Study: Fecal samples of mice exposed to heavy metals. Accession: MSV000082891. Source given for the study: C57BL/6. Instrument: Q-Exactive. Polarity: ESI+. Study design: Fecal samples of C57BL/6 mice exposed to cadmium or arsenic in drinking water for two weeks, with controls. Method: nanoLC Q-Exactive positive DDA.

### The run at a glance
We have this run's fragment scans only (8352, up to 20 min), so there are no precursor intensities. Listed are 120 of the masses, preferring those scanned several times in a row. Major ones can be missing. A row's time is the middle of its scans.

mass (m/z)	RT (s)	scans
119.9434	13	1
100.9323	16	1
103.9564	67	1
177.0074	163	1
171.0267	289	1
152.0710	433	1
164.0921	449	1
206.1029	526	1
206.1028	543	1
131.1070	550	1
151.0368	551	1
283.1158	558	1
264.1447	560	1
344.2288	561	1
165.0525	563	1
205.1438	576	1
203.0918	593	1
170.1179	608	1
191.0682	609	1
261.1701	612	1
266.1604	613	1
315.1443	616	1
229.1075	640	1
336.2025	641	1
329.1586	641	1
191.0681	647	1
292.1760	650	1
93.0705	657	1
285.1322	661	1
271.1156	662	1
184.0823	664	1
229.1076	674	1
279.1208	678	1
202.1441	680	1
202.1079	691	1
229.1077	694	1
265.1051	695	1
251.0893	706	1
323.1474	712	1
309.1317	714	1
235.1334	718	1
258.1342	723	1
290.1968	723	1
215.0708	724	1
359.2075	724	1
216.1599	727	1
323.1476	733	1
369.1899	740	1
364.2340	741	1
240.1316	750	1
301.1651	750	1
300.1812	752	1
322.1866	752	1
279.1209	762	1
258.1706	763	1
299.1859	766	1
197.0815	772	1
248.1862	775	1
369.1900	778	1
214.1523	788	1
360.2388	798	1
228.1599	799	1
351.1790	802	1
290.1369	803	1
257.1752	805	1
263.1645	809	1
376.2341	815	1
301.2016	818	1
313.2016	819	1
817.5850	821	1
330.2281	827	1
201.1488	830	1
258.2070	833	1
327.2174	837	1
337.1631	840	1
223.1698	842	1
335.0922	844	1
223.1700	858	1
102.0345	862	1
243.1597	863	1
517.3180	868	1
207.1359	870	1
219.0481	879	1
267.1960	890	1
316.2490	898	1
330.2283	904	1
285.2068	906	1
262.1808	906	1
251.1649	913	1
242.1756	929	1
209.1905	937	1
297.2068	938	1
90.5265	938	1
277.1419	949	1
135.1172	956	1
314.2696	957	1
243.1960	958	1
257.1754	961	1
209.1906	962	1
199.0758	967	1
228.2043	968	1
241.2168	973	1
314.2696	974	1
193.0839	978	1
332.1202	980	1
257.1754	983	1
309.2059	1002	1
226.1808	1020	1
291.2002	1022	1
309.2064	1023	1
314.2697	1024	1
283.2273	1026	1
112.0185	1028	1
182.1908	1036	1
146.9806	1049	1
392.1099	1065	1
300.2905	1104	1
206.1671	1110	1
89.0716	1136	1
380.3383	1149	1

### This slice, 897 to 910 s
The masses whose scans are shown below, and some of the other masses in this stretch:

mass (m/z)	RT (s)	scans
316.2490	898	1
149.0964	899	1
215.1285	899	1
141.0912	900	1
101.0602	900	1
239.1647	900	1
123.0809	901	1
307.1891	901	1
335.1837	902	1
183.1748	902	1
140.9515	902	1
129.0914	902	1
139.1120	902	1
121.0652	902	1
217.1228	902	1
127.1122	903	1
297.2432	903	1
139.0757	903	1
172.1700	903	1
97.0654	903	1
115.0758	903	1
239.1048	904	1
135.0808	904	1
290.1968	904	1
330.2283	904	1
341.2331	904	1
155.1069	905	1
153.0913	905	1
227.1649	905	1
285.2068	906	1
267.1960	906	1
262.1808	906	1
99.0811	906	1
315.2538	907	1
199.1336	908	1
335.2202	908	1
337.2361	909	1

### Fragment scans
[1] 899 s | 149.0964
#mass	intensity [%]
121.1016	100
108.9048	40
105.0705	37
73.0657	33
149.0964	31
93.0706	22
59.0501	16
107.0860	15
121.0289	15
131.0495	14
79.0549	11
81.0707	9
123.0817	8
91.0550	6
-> Composition C10H13O+; not identified further.
Fragment ions:
149.0964 C10H13O+ precursor
121.1016 C9H13+
107.0860 C8H11+
105.0705 C8H9+
93.0706 C7H9+
91.0550 C7H7+
81.0707 C6H9+
79.0549 C6H7+
73.0657 C4H9O+
59.0501 C3H7O+

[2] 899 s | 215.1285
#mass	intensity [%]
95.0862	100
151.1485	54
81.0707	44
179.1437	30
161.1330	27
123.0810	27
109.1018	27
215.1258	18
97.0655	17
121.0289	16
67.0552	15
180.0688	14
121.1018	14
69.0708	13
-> Likely formula C11H18O4 ([M+H]+, ion C11H19O4+).
Fragment ions:
121.1018 C9H13+
109.1018 C8H13+
97.0655 C6H9O+
95.0862 C7H11+
81.0707 C6H9+
69.0708 C5H9+
67.0552 C5H7+

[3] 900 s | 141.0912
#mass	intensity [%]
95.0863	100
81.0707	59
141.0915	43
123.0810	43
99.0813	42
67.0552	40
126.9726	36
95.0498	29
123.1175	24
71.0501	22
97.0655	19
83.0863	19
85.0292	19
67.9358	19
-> Composition C8H13O2+; not identified further.
Fragment ions:
141.0915 C8H13O2+ precursor
99.0813 C6H11O+
97.0655 C6H9O+
95.0863 C7H11+
95.0498 C6H7O+
85.0292 C4H5O2+
83.0863 C6H11+
81.0707 C6H9+
71.0501 C4H7O+
67.0552 C5H7+

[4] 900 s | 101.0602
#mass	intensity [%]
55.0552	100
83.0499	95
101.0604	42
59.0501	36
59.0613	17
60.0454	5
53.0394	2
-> Composition C5H9O2+; not identified further. Possibly formed in the source.
Fragment ions:
101.0604 C5H9O2+ precursor
83.0499 C5H7O+
59.0501 C3H7O+
55.0552 C4H7+

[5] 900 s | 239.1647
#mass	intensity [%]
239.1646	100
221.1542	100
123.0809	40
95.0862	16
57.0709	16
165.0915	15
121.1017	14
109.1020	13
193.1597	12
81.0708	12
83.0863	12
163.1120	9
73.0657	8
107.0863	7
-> Composition C14H23O3+; not identified further.
Fragment ions:
239.1646 C14H23O3+ precursor
221.1542 C14H21O2+
193.1597 C13H21O+
165.0915 C10H13O2+
163.1120 C11H15O+
121.1017 C9H13+
109.1020 C8H13+
107.0863 C8H11+
95.0862 C7H11+
83.0863 C6H11+
81.0708 C6H9+
73.0657 C4H9O+
57.0709 C4H9+

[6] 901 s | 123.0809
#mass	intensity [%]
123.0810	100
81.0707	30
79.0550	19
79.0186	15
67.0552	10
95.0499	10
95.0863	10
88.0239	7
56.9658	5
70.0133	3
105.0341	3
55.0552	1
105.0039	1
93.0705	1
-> Composition C8H11O+; not identified further.
Fragment ions:
95.0863 C7H11+
95.0499 C6H7O+
81.0707 C6H9+
79.0550 C6H7+
79.0186 C5H3O+
67.0552 C5H7+

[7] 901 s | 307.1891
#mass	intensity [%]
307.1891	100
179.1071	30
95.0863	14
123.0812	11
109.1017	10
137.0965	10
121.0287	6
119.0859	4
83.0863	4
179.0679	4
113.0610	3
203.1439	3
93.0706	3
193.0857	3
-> Tentative composition C16H28NaO4+.
Fragment ions:
307.1891 C16H28NaO4+ precursor
203.1439 C14H19O+
193.0857 C9H14NaO3+
179.1071 C11H15O2+
137.0965 C9H13O+
121.0287 C7H5O2+
119.0859 C9H11+
113.0610 C6H9O2+
109.1017 C8H13+
95.0863 C7H11+
93.0706 C7H9+
83.0863 C6H11+

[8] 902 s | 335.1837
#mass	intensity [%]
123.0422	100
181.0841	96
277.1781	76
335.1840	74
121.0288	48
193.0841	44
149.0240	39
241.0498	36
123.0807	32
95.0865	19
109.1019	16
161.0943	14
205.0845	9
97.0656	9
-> Composition C17H28NaO5+; not identified further. Another ion of the same compound would help confirm this.
Fragment ions:
335.1840 C17H28NaO5+ precursor
277.1781 C15H26NaO3+
205.0845 C10H14NaO3+
193.0841 C9H14NaO3+
181.0841 C8H14NaO3+
161.0943 C9H14NaO+
149.0240 C8H5O3+
123.0422 C5H8NaO2+
121.0288 C7H5O2+
109.1019 C8H13+
97.0656 C6H9O+
95.0865 C7H11+

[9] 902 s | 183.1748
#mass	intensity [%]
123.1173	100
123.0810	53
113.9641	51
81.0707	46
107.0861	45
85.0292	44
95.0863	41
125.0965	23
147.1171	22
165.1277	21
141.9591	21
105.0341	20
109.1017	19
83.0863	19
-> Likely formula C12H22O ([M+H]+, ion C12H23O+).

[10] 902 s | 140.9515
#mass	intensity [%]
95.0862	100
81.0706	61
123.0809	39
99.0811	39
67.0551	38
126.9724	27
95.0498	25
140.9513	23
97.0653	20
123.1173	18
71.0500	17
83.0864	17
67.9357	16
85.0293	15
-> No annotation.

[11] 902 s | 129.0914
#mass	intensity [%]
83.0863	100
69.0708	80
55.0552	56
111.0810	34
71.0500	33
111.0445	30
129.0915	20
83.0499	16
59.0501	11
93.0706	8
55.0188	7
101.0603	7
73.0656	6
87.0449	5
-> Likely formula C7H12O2 ([M+H]+, ion C7H13O2+).
Fragment ions:
129.0915 C7H13O2+ precursor
111.0810 C7H11O+
101.0603 C5H9O2+
93.0706 C7H9+
87.0449 C4H7O2+
83.0863 C6H11+
83.0499 C5H7O+
73.0656 C4H9O+
71.0500 C4H7O+
69.0708 C5H9+
59.0501 C3H7O+
55.0552 C4H7+
55.0188 C3H3O+

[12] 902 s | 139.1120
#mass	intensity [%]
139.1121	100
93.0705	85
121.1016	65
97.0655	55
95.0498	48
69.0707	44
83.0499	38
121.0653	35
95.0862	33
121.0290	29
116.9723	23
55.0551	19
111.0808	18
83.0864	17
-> Composition C9H15O+; not identified further.
Fragment ions:
139.1121 C9H15O+ precursor
121.1016 C9H13+
111.0808 C7H11O+
97.0655 C6H9O+
95.0862 C7H11+
95.0498 C6H7O+
93.0705 C7H9+
83.0864 C6H11+
83.0499 C5H7O+
69.0707 C5H9+
55.0551 C4H7+

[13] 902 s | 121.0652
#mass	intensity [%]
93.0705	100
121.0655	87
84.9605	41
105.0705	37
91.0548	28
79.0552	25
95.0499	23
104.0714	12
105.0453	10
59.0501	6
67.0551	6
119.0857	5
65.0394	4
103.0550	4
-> Composition C8H9O+; not identified further.
Fragment ions:
121.0655 C8H9O+ precursor
95.0499 C6H7O+
93.0705 C7H9+
91.0548 C7H7+
79.0552 C6H7+
67.0551 C5H7+

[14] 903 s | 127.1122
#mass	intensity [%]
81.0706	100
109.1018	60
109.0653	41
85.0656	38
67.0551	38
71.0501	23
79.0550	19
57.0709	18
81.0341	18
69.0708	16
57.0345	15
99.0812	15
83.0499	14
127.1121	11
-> Likely formula C8H14O ([M+H]+, ion C8H15O+).
Fragment ions:
127.1121 C8H15O+ precursor
109.1018 C8H13+
99.0812 C6H11O+
85.0656 C5H9O+
83.0499 C5H7O+
81.0706 C6H9+
79.0550 C6H7+
71.0501 C4H7O+
69.0708 C5H9+
67.0551 C5H7+
57.0709 C4H9+
57.0345 C3H5O+

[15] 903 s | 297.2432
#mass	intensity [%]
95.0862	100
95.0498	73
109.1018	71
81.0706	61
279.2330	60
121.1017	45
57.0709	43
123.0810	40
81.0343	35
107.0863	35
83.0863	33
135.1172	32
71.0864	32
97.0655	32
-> Composition C18H33O3+; not identified further.
Fragment ions:
279.2330 C18H31O2+
135.1172 C10H15+
121.1017 C9H13+
109.1018 C8H13+
107.0863 C8H11+
97.0655 C6H9O+
95.0862 C7H11+
95.0498 C6H7O+
83.0863 C6H11+
81.0706 C6H9+
81.0343 C5H5O+
71.0864 C5H11+
57.0709 C4H9+

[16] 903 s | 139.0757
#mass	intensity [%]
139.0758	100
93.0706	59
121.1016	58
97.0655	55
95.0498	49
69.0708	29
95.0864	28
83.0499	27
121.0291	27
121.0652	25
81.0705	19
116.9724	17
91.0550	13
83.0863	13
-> Likely formula C8H10O2 ([M+H]+, ion C8H11O2+).
Fragment ions:
139.0758 C8H11O2+ precursor
121.0652 C8H9O+
97.0655 C6H9O+
95.0864 C7H11+
95.0498 C6H7O+
93.0706 C7H9+
91.0550 C7H7+
83.0863 C6H11+
83.0499 C5H7O+
81.0705 C6H9+
69.0708 C5H9+

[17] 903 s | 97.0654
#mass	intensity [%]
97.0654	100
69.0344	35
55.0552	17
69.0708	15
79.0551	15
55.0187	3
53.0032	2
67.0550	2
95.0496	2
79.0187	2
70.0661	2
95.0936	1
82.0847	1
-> Composition C6H9O+; not identified further.
Fragment ions:
97.0654 C6H9O+ precursor
79.0551 C6H7+
69.0708 C5H9+
69.0344 C4H5O+
67.0550 C5H7+
55.0552 C4H7+
55.0187 C3H3O+
53.0032 C3HO+

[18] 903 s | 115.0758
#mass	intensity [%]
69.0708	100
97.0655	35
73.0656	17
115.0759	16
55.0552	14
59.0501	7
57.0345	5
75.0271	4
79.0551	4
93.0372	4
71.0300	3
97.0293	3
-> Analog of Mevalolactone (CC1(O)CCOC(=O)C1); mass difference -15.9949, -O. 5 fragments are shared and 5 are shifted. Likely C6H10O2, observed as [M+H]+. Probably one oxygen fewer (a deoxy form); the site is not known. Treat the relationship as a lead only.
Fragment ions:
115.0759 C6H11O2+ precursor
97.0655 C6H9O+
79.0551 C6H7+
73.0656 C4H9O+
69.0708 C5H9+
59.0501 C3H7O+
55.0552 C4H7+

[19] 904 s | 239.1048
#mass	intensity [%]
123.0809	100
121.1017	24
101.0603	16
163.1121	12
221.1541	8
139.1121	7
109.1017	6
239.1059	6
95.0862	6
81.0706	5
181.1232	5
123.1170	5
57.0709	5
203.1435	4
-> Tentative formulas, best first: C9H20O5P+ 0.48. Low-mass fragments fit 121.1017 C9H13+, 109.1017 C8H13+, 101.0603 C5H9O2+, 95.0862 C7H11+, 81.0706 C6H9+.

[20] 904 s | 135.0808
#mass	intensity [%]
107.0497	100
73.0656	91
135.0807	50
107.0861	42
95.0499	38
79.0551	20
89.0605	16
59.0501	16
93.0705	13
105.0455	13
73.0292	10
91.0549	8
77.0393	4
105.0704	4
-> Composition C9H11O+; not identified further.
Fragment ions:
135.0807 C9H11O+ precursor
107.0861 C8H11+
107.0497 C7H7O+
95.0499 C6H7O+
93.0705 C7H9+
91.0549 C7H7+
79.0551 C6H7+
77.0393 C6H5+
59.0501 C3H7O+

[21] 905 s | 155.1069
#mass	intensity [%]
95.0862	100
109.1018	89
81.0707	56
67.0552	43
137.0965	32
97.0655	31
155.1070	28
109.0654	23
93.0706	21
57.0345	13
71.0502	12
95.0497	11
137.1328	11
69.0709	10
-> Composition C9H15O2+; not identified further.
Fragment ions:
155.1070 C9H15O2+ precursor
137.0965 C9H13O+
109.1018 C8H13+
109.0654 C7H9O+
97.0655 C6H9O+
95.0862 C7H11+
95.0497 C6H7O+
93.0706 C7H9+
81.0707 C6H9+
71.0502 C4H7O+
69.0709 C5H9+
67.0552 C5H7+
57.0345 C3H5O+

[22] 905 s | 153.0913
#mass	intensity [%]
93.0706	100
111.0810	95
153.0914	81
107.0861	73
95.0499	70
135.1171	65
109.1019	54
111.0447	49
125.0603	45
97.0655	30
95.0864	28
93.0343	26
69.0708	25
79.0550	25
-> Composition C9H13O2+; not identified further.
Fragment ions:
153.0914 C9H13O2+ precursor
125.0603 C7H9O2+
111.0810 C7H11O+
111.0447 C6H7O2+
109.1019 C8H13+
107.0861 C8H11+
97.0655 C6H9O+
95.0864 C7H11+
95.0499 C6H7O+
93.0706 C7H9+
93.0343 C6H5O+
79.0550 C6H7+
69.0708 C5H9+

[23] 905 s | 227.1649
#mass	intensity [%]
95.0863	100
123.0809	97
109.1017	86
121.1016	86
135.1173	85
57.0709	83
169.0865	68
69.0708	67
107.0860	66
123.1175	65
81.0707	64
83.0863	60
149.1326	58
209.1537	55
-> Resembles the [M+H]+ spectrum of 5-Dodecanolide (CCCCCCCC1CCCC(=O)O1, m/z 199.1693); the precursor differs by +CO. (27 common, 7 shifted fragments) Likely C13H22O3, observed as [M+H]+. Treat the relationship as a lead only.
Fragment ions:
169.0865 C9H13O3+
135.1173 C10H15+
123.1175 C9H15+
121.1016 C9H13+
109.1017 C8H13+
107.0860 C8H11+
95.0863 C7H11+
83.0863 C6H11+
81.0707 C6H9+
69.0708 C5H9+
57.0709 C4H9+

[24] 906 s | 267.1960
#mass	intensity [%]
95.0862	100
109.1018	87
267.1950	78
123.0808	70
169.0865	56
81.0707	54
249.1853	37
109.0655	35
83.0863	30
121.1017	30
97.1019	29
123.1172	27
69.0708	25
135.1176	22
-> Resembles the [M+H]+ spectrum of b-Caryophyllene oxide (C=C1CCC2OC2(C)CCC2C1CC2(C)C, m/z 221.1900); the precursor differs by +CH2O2. (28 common, 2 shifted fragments) Likely C16H26O3, observed as [M+H]+. The link is tentative.
Fragment ions:
267.1950 C16H27O3+ precursor
249.1853 C16H25O2+
169.0865 C9H13O3+
135.1176 C10H15+
123.1172 C9H15+
121.1017 C9H13+
109.1018 C8H13+
109.0655 C7H9O+
97.1019 C7H13+
95.0862 C7H11+
83.0863 C6H11+
81.0707 C6H9+
69.0708 C5H9+

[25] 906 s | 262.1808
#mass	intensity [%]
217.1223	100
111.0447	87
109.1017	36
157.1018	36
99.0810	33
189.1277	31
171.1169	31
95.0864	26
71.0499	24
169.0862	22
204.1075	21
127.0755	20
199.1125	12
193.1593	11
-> Tentative composition C16H24NO2+.
Fragment ions:
199.1125 C14H15O+
193.1593 C13H21O+
189.1277 C13H17O+
157.1018 C12H13+
127.0755 C7H11O2+
111.0447 C6H7O2+
109.1017 C8H13+
99.0810 C6H11O+
95.0864 C7H11+
71.0499 C4H7O+

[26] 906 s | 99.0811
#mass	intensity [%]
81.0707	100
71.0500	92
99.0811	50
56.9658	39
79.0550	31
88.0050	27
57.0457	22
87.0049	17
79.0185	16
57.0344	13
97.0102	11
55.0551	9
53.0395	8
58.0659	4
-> Composition C6H11O+; not identified further.
Fragment ions:
99.0811 C6H11O+ precursor
81.0707 C6H9+
71.0500 C4H7O+
57.0344 C3H5O+
55.0551 C4H7+
53.0395 C4H5+

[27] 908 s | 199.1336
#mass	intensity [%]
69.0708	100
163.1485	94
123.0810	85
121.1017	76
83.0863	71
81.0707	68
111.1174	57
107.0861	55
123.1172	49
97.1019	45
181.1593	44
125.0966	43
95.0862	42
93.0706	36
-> Likely formula C11H18O3 ([M+H]+, ion C11H19O3+).
Fragment ions:
125.0966 C8H13O+
123.1172 C9H15+
121.1017 C9H13+
111.1174 C8H15+
107.0861 C8H11+
97.1019 C7H13+
95.0862 C7H11+
93.0706 C7H9+
83.0863 C6H11+
81.0707 C6H9+
69.0708 C5H9+

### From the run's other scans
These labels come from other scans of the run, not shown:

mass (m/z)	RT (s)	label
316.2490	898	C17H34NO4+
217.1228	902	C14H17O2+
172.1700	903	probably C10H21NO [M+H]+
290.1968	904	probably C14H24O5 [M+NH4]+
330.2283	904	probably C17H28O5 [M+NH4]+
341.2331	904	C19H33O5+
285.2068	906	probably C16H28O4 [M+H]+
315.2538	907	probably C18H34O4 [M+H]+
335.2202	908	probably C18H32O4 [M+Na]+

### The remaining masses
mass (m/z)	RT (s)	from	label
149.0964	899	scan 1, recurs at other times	C10H13O+ (perhaps background, or a peak's tail)
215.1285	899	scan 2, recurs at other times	probably C11H18O4 [M+H]+ (perhaps background, or a peak's tail)
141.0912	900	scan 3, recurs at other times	C8H13O2+ (perhaps background, or a peak's tail)
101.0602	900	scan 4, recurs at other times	C5H9O2+ (perhaps background, or a peak's tail)
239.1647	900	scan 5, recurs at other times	C14H23O3+ (perhaps background, or a peak's tail)
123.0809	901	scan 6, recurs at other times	C8H11O+ (perhaps background, or a peak's tail)
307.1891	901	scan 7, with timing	probably [M+Na]+ of the molecule that gives 285.2068 (C16H28O4)
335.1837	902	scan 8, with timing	probably [M+Na]+ of the molecule that gives 330.2283 (C17H28O5)
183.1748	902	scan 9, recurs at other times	probably C12H22O [M+H]+ (perhaps background, or a peak's tail)
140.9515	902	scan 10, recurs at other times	unknown (perhaps background, or a peak's tail)
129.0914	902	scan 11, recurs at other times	probably C7H12O2 [M+H]+ (perhaps background, or a peak's tail)
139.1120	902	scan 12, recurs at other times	C9H15O+ (perhaps background, or a peak's tail)
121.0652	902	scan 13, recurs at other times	C8H9O+ (perhaps background, or a peak's tail)
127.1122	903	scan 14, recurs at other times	probably C8H14O [M+H]+ (perhaps background, or a peak's tail)
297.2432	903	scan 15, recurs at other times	C18H33O3+ (perhaps background, or a peak's tail)
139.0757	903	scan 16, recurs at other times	probably C8H10O2 [M+H]+ (perhaps background, or a peak's tail)
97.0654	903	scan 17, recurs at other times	C6H9O+ (perhaps background, or a peak's tail)
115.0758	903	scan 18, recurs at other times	probably C6H10O2 [M+H]+ (perhaps background, or a peak's tail)
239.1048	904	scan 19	unknown
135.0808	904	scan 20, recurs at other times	C9H11O+ (perhaps background, or a peak's tail)
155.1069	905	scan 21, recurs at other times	C9H15O2+ (perhaps background, or a peak's tail)
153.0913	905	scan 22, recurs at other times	C9H13O2+ (perhaps background, or a peak's tail)
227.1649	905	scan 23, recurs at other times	probably C13H22O3 [M+H]+ (perhaps background, or a peak's tail)
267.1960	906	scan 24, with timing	probably [M+H-H2O]+ of the molecule that gives 285.2068 (C16H28O4)
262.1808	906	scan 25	tentatively C16H24NO2+
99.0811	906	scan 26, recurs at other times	C6H11O+ (perhaps background, or a peak's tail)
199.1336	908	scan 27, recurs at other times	probably C11H18O3 [M+H]+ (perhaps background, or a peak's tail)
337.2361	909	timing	probably [M+Na]+ of the molecule that gives 315.2538 (C18H34O4)

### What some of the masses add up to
- At 904 s, 2 masses probably come from one molecule, C17H28O5: 330.2283 [M+NH4]+ and 335.1837 [M+Na]+.
- At 906 s, 3 masses probably come from one molecule, C16H28O4: 285.2068 [M+H]+, 307.1891 [M+Na]+ and 267.1960 [M+H-H2O]+.
- At 907 s, 2 masses probably come from one molecule, C18H34O4: 315.2538 [M+H]+ and 337.2361 [M+Na]+.